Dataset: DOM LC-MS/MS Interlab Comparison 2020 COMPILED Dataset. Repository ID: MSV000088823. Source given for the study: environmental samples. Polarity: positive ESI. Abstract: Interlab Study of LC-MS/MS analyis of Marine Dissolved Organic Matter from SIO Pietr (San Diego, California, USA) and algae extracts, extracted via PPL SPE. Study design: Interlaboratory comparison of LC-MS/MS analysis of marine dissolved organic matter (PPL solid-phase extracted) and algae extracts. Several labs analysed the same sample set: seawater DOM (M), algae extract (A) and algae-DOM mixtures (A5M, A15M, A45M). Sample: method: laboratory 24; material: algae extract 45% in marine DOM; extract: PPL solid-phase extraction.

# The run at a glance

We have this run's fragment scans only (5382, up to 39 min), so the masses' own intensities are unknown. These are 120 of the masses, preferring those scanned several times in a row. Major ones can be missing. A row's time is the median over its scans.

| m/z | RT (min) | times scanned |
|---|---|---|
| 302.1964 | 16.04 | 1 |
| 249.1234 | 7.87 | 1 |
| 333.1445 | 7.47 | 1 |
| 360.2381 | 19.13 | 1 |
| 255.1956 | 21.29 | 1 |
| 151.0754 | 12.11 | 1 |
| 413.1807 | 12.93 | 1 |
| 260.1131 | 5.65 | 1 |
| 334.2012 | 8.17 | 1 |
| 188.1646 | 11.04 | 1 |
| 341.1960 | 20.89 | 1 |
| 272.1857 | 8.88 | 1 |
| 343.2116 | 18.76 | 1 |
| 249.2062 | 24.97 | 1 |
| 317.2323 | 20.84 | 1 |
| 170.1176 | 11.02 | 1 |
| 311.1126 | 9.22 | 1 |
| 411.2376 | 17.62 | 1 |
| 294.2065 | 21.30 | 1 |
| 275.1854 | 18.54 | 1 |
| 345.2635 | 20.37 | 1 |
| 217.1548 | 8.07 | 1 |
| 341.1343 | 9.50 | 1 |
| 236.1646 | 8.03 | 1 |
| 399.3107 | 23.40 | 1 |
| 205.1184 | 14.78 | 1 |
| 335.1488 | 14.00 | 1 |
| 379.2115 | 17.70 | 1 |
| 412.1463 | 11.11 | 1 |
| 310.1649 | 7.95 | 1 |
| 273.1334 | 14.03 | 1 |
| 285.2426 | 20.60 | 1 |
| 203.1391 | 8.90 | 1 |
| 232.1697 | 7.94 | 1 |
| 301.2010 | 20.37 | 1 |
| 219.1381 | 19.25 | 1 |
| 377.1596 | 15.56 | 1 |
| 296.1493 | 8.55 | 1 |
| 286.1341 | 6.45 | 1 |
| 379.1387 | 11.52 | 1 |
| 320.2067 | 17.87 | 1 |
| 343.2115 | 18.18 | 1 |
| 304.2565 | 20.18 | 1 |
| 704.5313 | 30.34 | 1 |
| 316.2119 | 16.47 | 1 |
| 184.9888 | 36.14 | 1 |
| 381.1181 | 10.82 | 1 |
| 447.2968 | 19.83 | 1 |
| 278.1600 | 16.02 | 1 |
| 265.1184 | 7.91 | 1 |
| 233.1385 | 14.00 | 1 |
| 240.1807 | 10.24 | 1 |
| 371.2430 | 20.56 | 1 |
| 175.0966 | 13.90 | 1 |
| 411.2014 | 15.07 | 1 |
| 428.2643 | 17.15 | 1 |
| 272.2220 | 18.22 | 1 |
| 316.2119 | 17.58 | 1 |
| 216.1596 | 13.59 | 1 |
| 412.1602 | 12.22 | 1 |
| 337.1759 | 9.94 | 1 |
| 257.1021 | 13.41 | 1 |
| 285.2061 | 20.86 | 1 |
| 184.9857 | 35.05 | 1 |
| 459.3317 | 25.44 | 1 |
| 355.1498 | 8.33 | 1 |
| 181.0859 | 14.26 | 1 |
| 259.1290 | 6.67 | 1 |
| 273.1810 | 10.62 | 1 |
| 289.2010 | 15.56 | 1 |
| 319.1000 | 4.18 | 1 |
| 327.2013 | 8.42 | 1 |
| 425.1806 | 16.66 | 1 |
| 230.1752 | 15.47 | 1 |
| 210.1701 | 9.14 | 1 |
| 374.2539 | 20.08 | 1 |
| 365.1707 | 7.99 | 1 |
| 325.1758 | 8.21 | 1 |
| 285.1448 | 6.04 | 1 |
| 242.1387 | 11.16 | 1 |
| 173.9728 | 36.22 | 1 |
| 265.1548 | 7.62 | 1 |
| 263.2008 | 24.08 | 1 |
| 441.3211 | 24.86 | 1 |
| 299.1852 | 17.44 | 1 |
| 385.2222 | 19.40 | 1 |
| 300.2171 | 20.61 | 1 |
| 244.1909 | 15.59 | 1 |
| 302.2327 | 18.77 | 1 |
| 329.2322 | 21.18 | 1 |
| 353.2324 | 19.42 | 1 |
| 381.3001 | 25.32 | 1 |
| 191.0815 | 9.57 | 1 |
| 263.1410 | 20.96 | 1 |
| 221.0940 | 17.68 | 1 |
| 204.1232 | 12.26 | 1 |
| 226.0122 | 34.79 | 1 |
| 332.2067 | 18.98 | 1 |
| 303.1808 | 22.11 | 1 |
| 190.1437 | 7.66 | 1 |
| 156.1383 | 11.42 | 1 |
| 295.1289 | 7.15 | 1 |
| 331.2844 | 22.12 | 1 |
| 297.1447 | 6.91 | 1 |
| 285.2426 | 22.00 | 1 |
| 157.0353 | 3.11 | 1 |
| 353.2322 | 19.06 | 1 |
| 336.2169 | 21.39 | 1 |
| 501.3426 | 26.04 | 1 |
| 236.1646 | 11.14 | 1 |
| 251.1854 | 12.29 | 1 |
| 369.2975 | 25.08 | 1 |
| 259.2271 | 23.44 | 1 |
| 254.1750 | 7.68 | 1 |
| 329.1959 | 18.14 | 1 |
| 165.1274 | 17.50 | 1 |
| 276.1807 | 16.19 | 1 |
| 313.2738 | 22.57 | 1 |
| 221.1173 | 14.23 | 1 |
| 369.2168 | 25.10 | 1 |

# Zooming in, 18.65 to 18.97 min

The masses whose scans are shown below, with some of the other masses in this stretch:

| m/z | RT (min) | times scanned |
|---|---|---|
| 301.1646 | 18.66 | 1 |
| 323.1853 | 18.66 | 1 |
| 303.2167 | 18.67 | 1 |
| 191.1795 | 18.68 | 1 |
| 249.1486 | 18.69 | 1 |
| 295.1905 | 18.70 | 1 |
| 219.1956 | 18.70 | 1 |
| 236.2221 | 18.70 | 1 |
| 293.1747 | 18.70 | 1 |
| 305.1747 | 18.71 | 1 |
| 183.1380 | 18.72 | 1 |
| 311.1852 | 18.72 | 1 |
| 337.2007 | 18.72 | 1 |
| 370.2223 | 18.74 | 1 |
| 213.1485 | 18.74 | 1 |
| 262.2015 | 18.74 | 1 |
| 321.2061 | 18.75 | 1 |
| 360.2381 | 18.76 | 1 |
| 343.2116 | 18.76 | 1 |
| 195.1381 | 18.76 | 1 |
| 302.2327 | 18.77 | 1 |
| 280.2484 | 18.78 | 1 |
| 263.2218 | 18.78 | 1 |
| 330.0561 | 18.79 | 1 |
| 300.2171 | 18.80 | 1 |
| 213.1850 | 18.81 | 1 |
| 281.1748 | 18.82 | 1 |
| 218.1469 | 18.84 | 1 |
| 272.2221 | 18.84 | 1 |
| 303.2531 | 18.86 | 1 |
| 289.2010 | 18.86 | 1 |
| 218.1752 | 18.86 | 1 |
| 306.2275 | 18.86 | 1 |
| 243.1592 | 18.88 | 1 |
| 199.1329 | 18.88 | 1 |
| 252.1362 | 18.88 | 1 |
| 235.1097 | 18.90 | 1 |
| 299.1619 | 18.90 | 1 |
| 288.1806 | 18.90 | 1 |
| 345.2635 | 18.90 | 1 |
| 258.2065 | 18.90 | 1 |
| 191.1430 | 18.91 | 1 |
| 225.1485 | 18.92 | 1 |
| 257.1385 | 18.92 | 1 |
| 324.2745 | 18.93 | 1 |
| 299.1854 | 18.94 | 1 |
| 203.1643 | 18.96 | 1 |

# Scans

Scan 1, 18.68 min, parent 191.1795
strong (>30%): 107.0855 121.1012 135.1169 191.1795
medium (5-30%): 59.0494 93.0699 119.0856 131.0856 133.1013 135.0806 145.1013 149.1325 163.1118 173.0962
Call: Composition C14H23+; not identified further.
Peak formulas, by exact mass:
m/z 191.1795 C14H23+ (precursor)
m/z 149.1325 C11H17+ loss of C3H6
m/z 135.1169 C10H15+ loss of C4H8
m/z 133.1013 C10H13+ loss of C4H10
m/z 121.1012 C9H13+ loss of C5H10
m/z 119.0856 C9H11+ loss of C5H12
m/z 107.0855 C8H11+ loss of C6H12
m/z 93.0699 C7H9+ loss of C7H14

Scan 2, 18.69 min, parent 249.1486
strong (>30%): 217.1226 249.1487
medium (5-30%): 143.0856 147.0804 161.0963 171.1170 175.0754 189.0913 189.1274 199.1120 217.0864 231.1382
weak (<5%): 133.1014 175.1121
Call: Composition C15H21O3+; not identified further.
Peak formulas, by exact mass:
m/z 249.1487 C15H21O3+ (precursor)
m/z 231.1382 C15H19O2+ loss of H2O
m/z 217.1226 C14H17O2+ loss of CH4O
m/z 199.1120 C14H15O+
m/z 189.1274 C13H17O+ loss of C2H4O2
m/z 189.0913 C12H13O2+ loss of C3H8O
m/z 175.1121 C12H15O+ loss of C3H6O2
m/z 175.0754 C11H11O2+ loss of C4H10O
m/z 171.1170 C13H15+ loss of C2H6O3
m/z 161.0963 C11H13O+ loss of C4H8O2
m/z 147.0804 C10H11O+
m/z 143.0856 C11H11+
m/z 133.1014 C10H13+

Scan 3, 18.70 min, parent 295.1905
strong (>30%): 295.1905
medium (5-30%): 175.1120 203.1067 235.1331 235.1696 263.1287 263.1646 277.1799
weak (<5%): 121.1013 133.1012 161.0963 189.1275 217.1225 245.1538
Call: Composition C17H27O4+; not identified further.
Peak formulas, by exact mass:
m/z 295.1905 C17H27O4+ (precursor)
m/z 277.1799 C17H25O3+ loss of H2O
m/z 263.1646 C16H23O3+ loss of CH4O
m/z 245.1538 C16H21O2+
m/z 235.1696 C15H23O2+ loss of C2H4O2
m/z 235.1331 C14H19O3+ loss of C3H8O
m/z 217.1225 C14H17O2+
m/z 189.1275 C13H17O+
m/z 175.1120 C12H15O+
m/z 161.0963 C11H13O+
m/z 133.1012 C10H13+
m/z 121.1013 C9H13+

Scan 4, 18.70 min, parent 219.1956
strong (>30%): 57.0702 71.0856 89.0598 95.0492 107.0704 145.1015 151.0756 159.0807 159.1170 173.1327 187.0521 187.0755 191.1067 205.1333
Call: Likely formula C12H26O3 ([M+H]+, ion C12H27O3+).

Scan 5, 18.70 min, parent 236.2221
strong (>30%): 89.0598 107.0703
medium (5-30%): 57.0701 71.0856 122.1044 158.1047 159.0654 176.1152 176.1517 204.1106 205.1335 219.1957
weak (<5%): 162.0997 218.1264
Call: Comes out with scan 4, and the two masses fit one molecule, C12H26O3, as [M+H]+ there and [M+NH4]+ here. The ion is then C12H30NO3+.
Ranked candidates for C12H26O3 [M+NH4]+:
2-(2-octoxyethoxy)ethanol, CCCCCCCCOCCOCCO, p=0.18
not listed, p=0.82
Peak formulas, by exact mass:
m/z 219.1957 C12H27O3+ loss of NH3
m/z 107.0703 C4H11O3+
m/z 71.0856 C5H11+
m/z 57.0701 C4H9+

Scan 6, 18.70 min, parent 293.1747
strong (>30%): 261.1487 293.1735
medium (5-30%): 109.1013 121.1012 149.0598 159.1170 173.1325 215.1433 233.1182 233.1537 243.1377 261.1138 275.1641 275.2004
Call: Composition C17H25O4+; not identified further.
Peak formulas, by exact mass:
m/z 293.1735 C17H25O4+ (precursor)
m/z 275.1641 C17H23O3+ loss of H2O
m/z 261.1487 C16H21O3+ loss of CH4O
m/z 243.1377 C16H19O2+
m/z 233.1537 C15H21O2+ loss of C2H4O2
m/z 233.1182 C14H17O3+ loss of C3H8O
m/z 215.1433 C15H19O+ loss of C2H6O3
m/z 173.1325 C13H17+
m/z 159.1170 C12H15+
m/z 149.0598 C9H9O2+
m/z 121.1012 C9H13+
m/z 109.1013 C8H13+

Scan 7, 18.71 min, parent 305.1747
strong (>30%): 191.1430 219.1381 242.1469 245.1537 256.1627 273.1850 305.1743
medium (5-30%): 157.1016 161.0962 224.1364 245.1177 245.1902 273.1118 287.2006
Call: Composition C18H25O4+; not identified further.
Peak formulas, by exact mass:
m/z 305.1743 C18H25O4+ (precursor)
m/z 245.1537 C16H21O2+ loss of C2H4O2
m/z 245.1177 C15H17O3+ loss of C3H8O
m/z 219.1381 C14H19O2+ loss of C4H6O2
m/z 191.1430 C13H19O+
m/z 161.0962 C11H13O+
m/z 157.1016 C12H13+

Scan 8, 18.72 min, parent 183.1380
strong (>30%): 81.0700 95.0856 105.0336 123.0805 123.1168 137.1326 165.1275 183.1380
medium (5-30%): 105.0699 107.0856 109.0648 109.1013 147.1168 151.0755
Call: Likely formula C11H18O2 ([M+H]+, ion C11H19O2+).
Peak formulas, by exact mass:
m/z 183.1380 C11H19O2+ (precursor)
m/z 165.1275 C11H17O+ loss of H2O
m/z 147.1168 C11H15+ loss of 2 H2O
m/z 137.1326 C10H17+ loss of CH2O2
m/z 123.1168 C9H15+ loss of C2H4O2
m/z 123.0805 C8H11O+ loss of C3H8O
m/z 109.1013 C8H13+ loss of C3H6O2
m/z 109.0648 C7H9O+ loss of C4H10O
m/z 107.0856 C8H11+ loss of C3H8O2
m/z 105.0699 C8H9+
m/z 95.0856 C7H11+ loss of C4H8O2
m/z 81.0700 C6H9+

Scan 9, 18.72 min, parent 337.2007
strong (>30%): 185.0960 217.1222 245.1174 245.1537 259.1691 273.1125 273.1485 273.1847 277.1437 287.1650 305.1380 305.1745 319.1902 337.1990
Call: Losses from the precursor: H2O to 319.1902, CH4O to 305.1745, CH2O2 + H2O to 273.1847. Formula candidates: C19H29O5+ 0.86. Assuming C19H29O5+: assigned product ions: 319.1902 C19H27O4+, 305.1745 C18H25O4+, 287.1650 C18H23O3+, 277.1437 C16H21O4+, 273.1847 C18H25O2+, 273.1485 C17H21O3+, 259.1691 C17H23O2+, 245.1537 C16H21O2+, 217.1222 C14H17O2+, 185.0960 C13H13O+.

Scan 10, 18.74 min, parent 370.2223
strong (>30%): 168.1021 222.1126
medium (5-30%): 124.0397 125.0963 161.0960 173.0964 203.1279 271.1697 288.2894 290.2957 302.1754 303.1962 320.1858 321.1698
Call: Ion formula probably C19H32NO6+.
Peak formulas, by exact mass:
m/z 321.1698 C18H25O5+
m/z 320.1858 C18H26NO4+
m/z 302.1754 C18H24NO3+
m/z 271.1697 C18H23O2+
m/z 222.1126 C12H16NO3+
m/z 203.1279 C10H19O4+
m/z 173.0964 C12H13O+
m/z 168.1021 C9H14NO2+
m/z 161.0960 C11H13O+
m/z 125.0963 C8H13O+
m/z 124.0397 C6H6NO2+

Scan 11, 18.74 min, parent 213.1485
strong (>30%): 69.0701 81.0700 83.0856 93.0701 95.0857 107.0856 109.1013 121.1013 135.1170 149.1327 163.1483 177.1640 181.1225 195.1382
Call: Composition C12H21O3+; not identified further.
Peak formulas, by exact mass:
m/z 195.1382 C12H19O2+ loss of H2O
m/z 181.1225 C11H17O2+ loss of CH4O
m/z 149.1327 C11H17+ loss of CH2O2 + H2O
m/z 135.1170 C10H15+ loss of C2H6O3
m/z 121.1013 C9H13+ loss of C3H8O3
m/z 109.1013 C8H13+
m/z 107.0856 C8H11+
m/z 95.0857 C7H11+
m/z 93.0701 C7H9+
m/z 83.0856 C6H11+
m/z 81.0700 C6H9+
m/z 69.0701 C5H9+

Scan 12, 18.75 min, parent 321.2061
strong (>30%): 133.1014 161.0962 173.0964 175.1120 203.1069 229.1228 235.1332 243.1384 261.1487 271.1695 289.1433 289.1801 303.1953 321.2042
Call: Losses from the precursor: H2O to 303.1953, CH4O to 289.1801. By mass alone: 133.1014 C10H13+.

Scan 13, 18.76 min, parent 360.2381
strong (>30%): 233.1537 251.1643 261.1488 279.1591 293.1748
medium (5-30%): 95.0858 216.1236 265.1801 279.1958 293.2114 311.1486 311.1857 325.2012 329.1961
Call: Ion formula probably C18H34NO6+.
Peak formulas, by exact mass:
m/z 329.1961 C17H29O6+ loss of CH5N
m/z 325.2012 C18H29O5+ loss of H2O + NH3
m/z 311.1857 C17H27O5+
m/z 293.1748 C17H25O4+
m/z 279.1958 C17H27O3+
m/z 279.1591 C16H23O4+
m/z 265.1801 C16H25O3+
m/z 261.1488 C16H21O3+
m/z 251.1643 C15H23O3+
m/z 233.1537 C15H21O2+
m/z 216.1236 C10H18NO4+
m/z 95.0858 C7H11+

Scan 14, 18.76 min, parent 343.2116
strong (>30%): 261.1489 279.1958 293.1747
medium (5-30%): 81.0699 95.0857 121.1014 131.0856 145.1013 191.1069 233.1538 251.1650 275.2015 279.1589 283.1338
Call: Likely formula C18H30O6 ([M+H]+, ion C18H31O6+).
Peak formulas, by exact mass:
m/z 293.1747 C17H25O4+
m/z 279.1958 C17H27O3+ loss of CH2O2 + H2O
m/z 279.1589 C16H23O4+
m/z 261.1489 C16H21O3+
m/z 251.1650 C15H23O3+ loss of C3H8O3
m/z 233.1538 C15H21O2+
m/z 145.1013 C11H13+
m/z 131.0856 C10H11+
m/z 121.1014 C9H13+
m/z 95.0857 C7H11+
m/z 81.0699 C6H9+

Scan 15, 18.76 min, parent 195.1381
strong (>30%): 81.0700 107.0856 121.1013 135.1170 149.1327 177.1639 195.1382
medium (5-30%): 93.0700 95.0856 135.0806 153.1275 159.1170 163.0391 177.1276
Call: Composition C12H19O2+; not identified further.
Peak formulas, by exact mass:
m/z 195.1382 C12H19O2+ (precursor)
m/z 177.1276 C12H17O+ loss of H2O
m/z 159.1170 C12H15+ loss of 2 H2O
m/z 153.1275 C10H17O+ loss of C2H2O
m/z 149.1327 C11H17+ loss of CH2O2
m/z 135.1170 C10H15+ loss of C2H4O2
m/z 135.0806 C9H11O+ loss of C3H8O
m/z 121.1013 C9H13+ loss of C3H6O2
m/z 107.0856 C8H11+ loss of C4H8O2
m/z 95.0856 C7H11+
m/z 93.0700 C7H9+
m/z 81.0700 C6H9+

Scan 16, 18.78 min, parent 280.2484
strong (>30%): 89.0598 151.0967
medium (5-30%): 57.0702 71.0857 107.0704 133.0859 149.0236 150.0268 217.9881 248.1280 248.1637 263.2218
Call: Tentatively 2-[2-(2-octoxyethoxy)ethoxy]ethanol, CCCCCCCCOCCOCCOCCO (C14H30O4, [M+NH4]+).
Ranked candidates for C14H30O4 [M+NH4]+:
2-[2-(2-octoxyethoxy)ethoxy]ethanol, CCCCCCCCOCCOCCOCCO, p=0.56
2-[2-[2-(2-ethylhexoxy)ethoxy]ethoxy]ethanol, CCCCC(CC)COCCOCCOCCO, p=0.03
not listed, p=0.41
Peak formulas, by exact mass:
m/z 263.2218 C14H31O4+ loss of NH3
m/z 151.0967 C6H15O4+
m/z 107.0704 C4H11O3+
m/z 71.0857 C5H11+
m/z 57.0702 C4H9+

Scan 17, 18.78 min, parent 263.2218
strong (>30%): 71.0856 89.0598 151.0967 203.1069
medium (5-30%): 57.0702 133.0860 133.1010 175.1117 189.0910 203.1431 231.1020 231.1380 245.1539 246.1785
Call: Elutes with scan 16, and together they fit one molecule, C14H30O4, as [M+NH4]+ there and [M+H]+ here. [M+H]+ of C14H30O4; a weak lead is 2-[2-(2-octoxyethoxy)ethoxy]ethanol, CCCCCCCCOCCOCCOCCO or something close to it. Class: Organooxygen compounds.
Ranked candidates for C14H30O4 [M+H]+:
2-[2-(2-octoxyethoxy)ethoxy]ethanol, CCCCCCCCOCCOCCOCCO, p=0.37
not listed, p=0.63
Peak formulas, by exact mass:
m/z 151.0967 C6H15O4+
m/z 133.1010 C10H13+
m/z 71.0856 C5H11+
m/z 57.0702 C4H9+

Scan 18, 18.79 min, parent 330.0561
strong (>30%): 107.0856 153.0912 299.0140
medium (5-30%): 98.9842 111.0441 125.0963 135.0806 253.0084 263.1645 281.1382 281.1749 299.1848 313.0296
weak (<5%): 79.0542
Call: Losses from the precursor: CH5N to 299.0140. By mass alone: 125.0963 C8H13O+, 111.0441 C6H7O2+, 107.0856 C8H11+. Formula candidates: C7H18NNaO10P+ 0.12.

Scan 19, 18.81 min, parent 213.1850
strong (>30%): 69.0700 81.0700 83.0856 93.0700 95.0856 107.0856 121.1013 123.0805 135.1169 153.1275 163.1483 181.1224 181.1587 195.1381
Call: Likely formula C13H24O2 ([M+H]+, ion C13H25O2+).
Peak formulas, by exact mass:
m/z 181.1587 C12H21O+ loss of CH4O
m/z 163.1483 C12H19+
m/z 153.1275 C10H17O+ loss of C3H8O
m/z 135.1169 C10H15+
m/z 107.0856 C8H11+
m/z 95.0856 C7H11+
m/z 93.0700 C7H9+
m/z 83.0856 C6H11+
m/z 81.0700 C6H9+
m/z 69.0700 C5H9+

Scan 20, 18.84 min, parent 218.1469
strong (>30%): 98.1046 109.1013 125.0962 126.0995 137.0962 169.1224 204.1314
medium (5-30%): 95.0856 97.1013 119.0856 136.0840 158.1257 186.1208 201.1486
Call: Likely formula C11H20O4 ([M+H]+, ion C11H21O4+). The selected precursor is its M+1 isotope peak.

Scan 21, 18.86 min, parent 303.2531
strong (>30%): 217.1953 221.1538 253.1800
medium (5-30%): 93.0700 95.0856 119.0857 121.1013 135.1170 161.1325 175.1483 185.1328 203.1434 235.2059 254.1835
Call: Likely formula C17H34O4 ([M+H]+, ion C17H35O4+). Some main peaks are unassigned, so the spectrum may be mixed.

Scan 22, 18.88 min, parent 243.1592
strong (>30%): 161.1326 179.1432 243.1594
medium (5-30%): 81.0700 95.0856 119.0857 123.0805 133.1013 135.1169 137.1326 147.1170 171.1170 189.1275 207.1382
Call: Composition C13H23O4+; not identified further. Class: Fatty Acyls.
Peak formulas, by exact mass:
m/z 243.1594 C13H23O4+ (precursor)
m/z 207.1382 C13H19O2+ loss of 2 H2O
m/z 189.1275 C13H17O+ loss of 3 H2O
m/z 179.1432 C12H19O+ loss of CH2O2 + H2O
m/z 171.1170 C13H15+
m/z 161.1326 C12H17+
m/z 147.1170 C11H15+
m/z 137.1326 C10H17+
m/z 135.1169 C10H15+
m/z 133.1013 C10H13+
m/z 123.0805 C8H11O+
m/z 119.0857 C9H11+
m/z 95.0856 C7H11+
m/z 81.0700 C6H9+

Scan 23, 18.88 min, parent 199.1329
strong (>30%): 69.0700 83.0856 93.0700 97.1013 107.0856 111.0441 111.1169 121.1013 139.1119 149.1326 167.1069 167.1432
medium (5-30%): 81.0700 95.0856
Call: Composition C11H19O3+; not identified further.
Peak formulas, by exact mass:
m/z 167.1069 C10H15O2+ loss of CH4O
m/z 139.1119 C9H15O+ loss of C2H4O2
m/z 121.1013 C9H13+ loss of C2H6O3
m/z 111.1169 C8H15+ loss of C3H4O3
m/z 111.0441 C6H7O2+ loss of C5H12O
m/z 107.0856 C8H11+ loss of C3H8O3
m/z 97.1013 C7H13+
m/z 95.0856 C7H11+
m/z 93.0700 C7H9+
m/z 83.0856 C6H11+
m/z 81.0700 C6H9+
m/z 69.0700 C5H9+

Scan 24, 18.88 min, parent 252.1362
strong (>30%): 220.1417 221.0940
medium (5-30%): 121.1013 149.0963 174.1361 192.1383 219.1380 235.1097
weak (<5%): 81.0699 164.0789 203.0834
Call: Losses from the precursor: NH3 to 235.1097, CH5N to 221.0940. By mass alone: 149.0963 C10H13O+, 121.1013 C9H13+.

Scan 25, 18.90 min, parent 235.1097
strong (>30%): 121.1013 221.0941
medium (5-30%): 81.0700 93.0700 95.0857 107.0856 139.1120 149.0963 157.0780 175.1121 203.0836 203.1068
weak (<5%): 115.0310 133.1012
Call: Ion formula probably C11H20ClO3+.
Ranked candidates for C11H19ClO3 [M+H]+:
methyl 10-chloro-9-oxodecanoate, COC(=O)CCCCCCCC(=O)CCl, p=0.06
methyl 10-chloro-10-oxodecanoate, COC(=O)CCCCCCCCC(=O)Cl, p=0.06
not listed, p=0.88
Peak formulas, by exact mass:
m/z 221.0941 C10H18ClO3+ loss of CH2
m/z 203.0836 C10H16ClO2+ loss of CH4O
m/z 157.0780 C9H14Cl+ loss of C2H6O3
m/z 149.0963 C10H13O+
m/z 139.1120 C9H15O+ loss of C2H5ClO2
m/z 133.1012 C10H13+
m/z 121.1013 C9H13+
m/z 115.0310 C6H8Cl+
m/z 107.0856 C8H11+
m/z 95.0857 C7H11+
m/z 93.0700 C7H9+
m/z 81.0700 C6H9+

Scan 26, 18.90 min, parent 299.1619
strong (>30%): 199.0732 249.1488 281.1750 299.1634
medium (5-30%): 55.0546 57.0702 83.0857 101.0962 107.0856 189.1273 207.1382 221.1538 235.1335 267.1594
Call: Composition C12H28O6P+; not identified further. A better scan would help confirm this.

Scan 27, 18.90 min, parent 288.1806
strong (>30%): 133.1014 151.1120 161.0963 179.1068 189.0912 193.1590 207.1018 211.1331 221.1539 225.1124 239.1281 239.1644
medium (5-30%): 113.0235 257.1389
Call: Composition C14H26NO5+; not identified further.
Peak formulas, by exact mass:
m/z 257.1389 C13H21O5+ loss of CH5N
m/z 239.1281 C13H19O4+
m/z 225.1124 C12H17O4+
m/z 211.1331 C12H19O3+ loss of C2H7NO2
m/z 207.1018 C12H15O3+
m/z 193.1590 C13H21O+ loss of CH5NO4
m/z 189.0912 C12H13O2+
m/z 179.1068 C11H15O2+
m/z 161.0963 C11H13O+
m/z 151.1120 C10H15O+
m/z 133.1014 C10H13+
m/z 113.0235 C5H5O3+

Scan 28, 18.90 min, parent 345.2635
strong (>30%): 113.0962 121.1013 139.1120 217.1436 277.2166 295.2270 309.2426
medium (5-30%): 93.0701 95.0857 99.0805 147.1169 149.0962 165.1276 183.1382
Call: Tentatively the lipid FA 18:1;O3 methyl ester (C19H36O5, [M+H]+).
Peak formulas, by exact mass:
m/z 309.2426 C19H33O3+ loss of 2 H2O
m/z 295.2270 C18H31O3+
m/z 277.2166 C18H29O2+
m/z 217.1436 C11H21O4+
m/z 183.1382 C11H19O2+
m/z 165.1276 C11H17O+
m/z 149.0962 C10H13O+
m/z 147.1169 C11H15+
m/z 139.1120 C9H15O+
m/z 121.1013 C9H13+
m/z 113.0962 C7H13O+
m/z 99.0805 C6H11O+
m/z 95.0857 C7H11+
m/z 93.0701 C7H9+

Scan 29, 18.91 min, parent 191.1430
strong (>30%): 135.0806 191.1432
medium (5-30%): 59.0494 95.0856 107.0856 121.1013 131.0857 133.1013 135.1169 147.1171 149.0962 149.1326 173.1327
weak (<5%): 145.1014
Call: Composition C13H19O+; not identified further.
Peak formulas, by exact mass:
m/z 191.1432 C13H19O+ (precursor)
m/z 173.1327 C13H17+ loss of H2O
m/z 149.1326 C11H17+ loss of C2H2O
m/z 149.0962 C10H13O+ loss of C3H6
m/z 147.1171 C11H15+ loss of C2H4O
m/z 145.1014 C11H13+ loss of C2H6O
m/z 135.1169 C10H15+ loss of C3H4O
m/z 135.0806 C9H11O+ loss of C4H8
m/z 133.1013 C10H13+ loss of C3H6O
m/z 131.0857 C10H11+ loss of C3H8O
m/z 121.1013 C9H13+ loss of C4H6O
m/z 107.0856 C8H11+ loss of C5H8O
m/z 95.0856 C7H11+ loss of C6H8O
m/z 59.0494 C3H7O+

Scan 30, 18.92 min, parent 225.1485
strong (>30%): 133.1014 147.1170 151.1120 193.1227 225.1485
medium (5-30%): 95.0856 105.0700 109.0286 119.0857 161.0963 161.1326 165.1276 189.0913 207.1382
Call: Composition C13H21O3+; not identified further.
Peak formulas, by exact mass:
m/z 225.1485 C13H21O3+ (precursor)
m/z 207.1382 C13H19O2+ loss of H2O
m/z 193.1227 C12H17O2+ loss of CH4O
m/z 165.1276 C11H17O+ loss of C2H4O2
m/z 161.1326 C12H17+ loss of CH2O2 + H2O
m/z 161.0963 C11H13O+
m/z 151.1120 C10H15O+ loss of C3H6O2
m/z 147.1170 C11H15+ loss of C2H6O3
m/z 133.1014 C10H13+ loss of C3H8O3
m/z 119.0857 C9H11+
m/z 109.0286 C6H5O2+
m/z 105.0700 C8H9+
m/z 95.0856 C7H11+

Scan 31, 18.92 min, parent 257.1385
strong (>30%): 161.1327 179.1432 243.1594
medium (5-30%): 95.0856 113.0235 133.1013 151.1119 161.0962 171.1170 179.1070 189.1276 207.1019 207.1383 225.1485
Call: Composition C13H21O5+; not identified further. Another ion of the same compound would help confirm this.
Peak formulas, by exact mass:
m/z 207.1019 C12H15O3+
m/z 179.1432 C12H19O+ loss of CH2O4
m/z 179.1070 C11H15O2+ loss of C2H6O3
m/z 161.1327 C12H17+ loss of CH4O5
m/z 161.0962 C11H13O+
m/z 151.1119 C10H15O+
m/z 133.1013 C10H13+
m/z 113.0235 C5H5O3+
m/z 95.0856 C7H11+

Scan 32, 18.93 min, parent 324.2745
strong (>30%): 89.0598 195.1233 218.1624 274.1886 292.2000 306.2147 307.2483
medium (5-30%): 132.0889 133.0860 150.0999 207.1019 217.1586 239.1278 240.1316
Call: Likely formula C16H34O5 ([M+NH4]+, ion C16H38NO5+). Some main peaks are unassigned, so the spectrum may be mixed.

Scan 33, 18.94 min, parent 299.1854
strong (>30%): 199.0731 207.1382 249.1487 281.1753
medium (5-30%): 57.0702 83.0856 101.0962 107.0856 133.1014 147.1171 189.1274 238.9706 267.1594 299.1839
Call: Likely formula C16H26O5 ([M+H]+, ion C16H27O5+).
Peak formulas, by exact mass:
m/z 299.1839 C16H27O5+ (precursor)
m/z 281.1753 C16H25O4+ loss of H2O
m/z 267.1594 C15H23O4+ loss of CH4O
m/z 249.1487 C15H21O3+
m/z 207.1382 C13H19O2+ loss of C3H8O3
m/z 189.1274 C13H17O+
m/z 147.1171 C11H15+
m/z 133.1014 C10H13+
m/z 107.0856 C8H11+
m/z 101.0962 C6H13O+
m/z 83.0856 C6H11+
m/z 57.0702 C4H9+

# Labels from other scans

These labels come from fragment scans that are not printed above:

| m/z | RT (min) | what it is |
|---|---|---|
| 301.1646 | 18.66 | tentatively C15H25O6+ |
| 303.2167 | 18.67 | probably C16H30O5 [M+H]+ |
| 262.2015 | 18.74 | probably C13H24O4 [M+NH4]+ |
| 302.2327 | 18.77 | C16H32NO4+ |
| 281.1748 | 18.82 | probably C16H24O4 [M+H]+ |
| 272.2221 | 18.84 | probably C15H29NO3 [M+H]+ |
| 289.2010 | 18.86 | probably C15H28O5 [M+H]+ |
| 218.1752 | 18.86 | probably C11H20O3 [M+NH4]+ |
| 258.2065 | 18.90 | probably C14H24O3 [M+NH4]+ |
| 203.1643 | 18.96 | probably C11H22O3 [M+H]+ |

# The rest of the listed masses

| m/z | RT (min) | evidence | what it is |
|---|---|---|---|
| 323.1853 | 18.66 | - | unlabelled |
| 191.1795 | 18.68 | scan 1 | C14H23+ |
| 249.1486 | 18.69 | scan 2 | C15H21O3+ |
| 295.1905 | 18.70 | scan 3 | C17H27O4+ |
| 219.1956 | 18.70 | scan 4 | probably C12H26O3 [M+H]+ |
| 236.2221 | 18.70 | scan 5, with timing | probably [M+NH4]+ of the molecule that gives 219.1956 (C12H26O3) |
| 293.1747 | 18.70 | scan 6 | C17H25O4+ |
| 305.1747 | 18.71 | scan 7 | C18H25O4+ |
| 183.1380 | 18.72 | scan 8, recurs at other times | probably C11H18O2 [M+H]+ (perhaps background, or a peak's tail) |
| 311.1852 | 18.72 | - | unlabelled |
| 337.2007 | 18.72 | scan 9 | unlabelled |
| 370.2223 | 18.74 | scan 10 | tentatively C19H32NO6+ |
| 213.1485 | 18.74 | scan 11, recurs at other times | C12H21O3+ (perhaps background, or a peak's tail) |
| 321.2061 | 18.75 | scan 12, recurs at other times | unlabelled (perhaps background, or a peak's tail) |
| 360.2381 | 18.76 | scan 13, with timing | probably [M+NH4]+ of the molecule that gives 343.2116 (C18H30O6) |
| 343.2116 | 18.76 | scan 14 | probably C18H30O6 [M+H]+ |
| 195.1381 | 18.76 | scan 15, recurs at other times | C12H19O2+ (perhaps background, or a peak's tail) |
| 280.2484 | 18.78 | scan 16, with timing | probably [M+NH4]+ of the molecule that gives 263.2218 (tentatively 2-[2-(2-octoxyethoxy)ethoxy]ethanol or an isomer), usually a lab contaminant |
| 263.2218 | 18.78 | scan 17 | tentatively 2-[2-(2-octoxyethoxy)ethoxy]ethanol or an isomer, C14H30O4 [M+H]+, usually a lab contaminant |
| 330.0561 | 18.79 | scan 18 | unlabelled |
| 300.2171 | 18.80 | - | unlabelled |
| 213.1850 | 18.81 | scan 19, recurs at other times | probably C13H24O2 [M+H]+ (perhaps background, or a peak's tail) |
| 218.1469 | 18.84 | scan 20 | perhaps an isotope peak of C11H21O4+ |
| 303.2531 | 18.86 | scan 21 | probably C17H34O4 [M+H]+ (the spectrum may be mixed) |
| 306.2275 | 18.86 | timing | probably [M+NH4]+ of the molecule that gives 289.2010 (C15H28O5) |
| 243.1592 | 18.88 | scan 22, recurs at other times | C13H23O4+ (perhaps background, or a peak's tail) |
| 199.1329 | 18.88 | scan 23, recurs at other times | C11H19O3+ (perhaps background, or a peak's tail) |
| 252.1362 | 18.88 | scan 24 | unlabelled |
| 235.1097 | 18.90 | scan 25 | tentatively C11H20ClO3+ |
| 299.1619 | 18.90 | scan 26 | probably C12H28O6P+ |
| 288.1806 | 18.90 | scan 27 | C14H26NO5+ |
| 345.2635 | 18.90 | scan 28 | tentatively FA 18:1;O3 methyl ester, C19H36O5 [M+H]+ |
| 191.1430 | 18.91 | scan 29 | C13H19O+ |
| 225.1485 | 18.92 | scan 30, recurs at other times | C13H21O3+ (perhaps background, or a peak's tail) |
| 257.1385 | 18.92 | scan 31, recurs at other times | probably C13H21O5+ (perhaps background, or a peak's tail) |
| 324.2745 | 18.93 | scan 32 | probably C16H34O5 [M+NH4]+ (the spectrum may be mixed) |
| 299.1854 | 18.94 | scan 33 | probably C16H26O5 [M+H]+ |

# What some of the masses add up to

- At 18.70 min, 2 masses probably come from one molecule, C12H26O3: 219.1956 [M+H]+ and 236.2221 [M+NH4]+.
- At 18.76 min, 2 masses probably come from one molecule, C18H30O6: 343.2116 [M+H]+ and 360.2381 [M+NH4]+.
- At 18.78 min, 2 masses probably come from one molecule, tentatively 2-[2-(2-octoxyethoxy)ethoxy]ethanol or an isomer (C14H30O4), usually a lab contaminant: 263.2218 [M+H]+ and 280.2484 [M+NH4]+.
- At 18.86 min, 2 masses probably come from one molecule, C15H28O5: 289.2010 [M+H]+ and 306.2275 [M+NH4]+.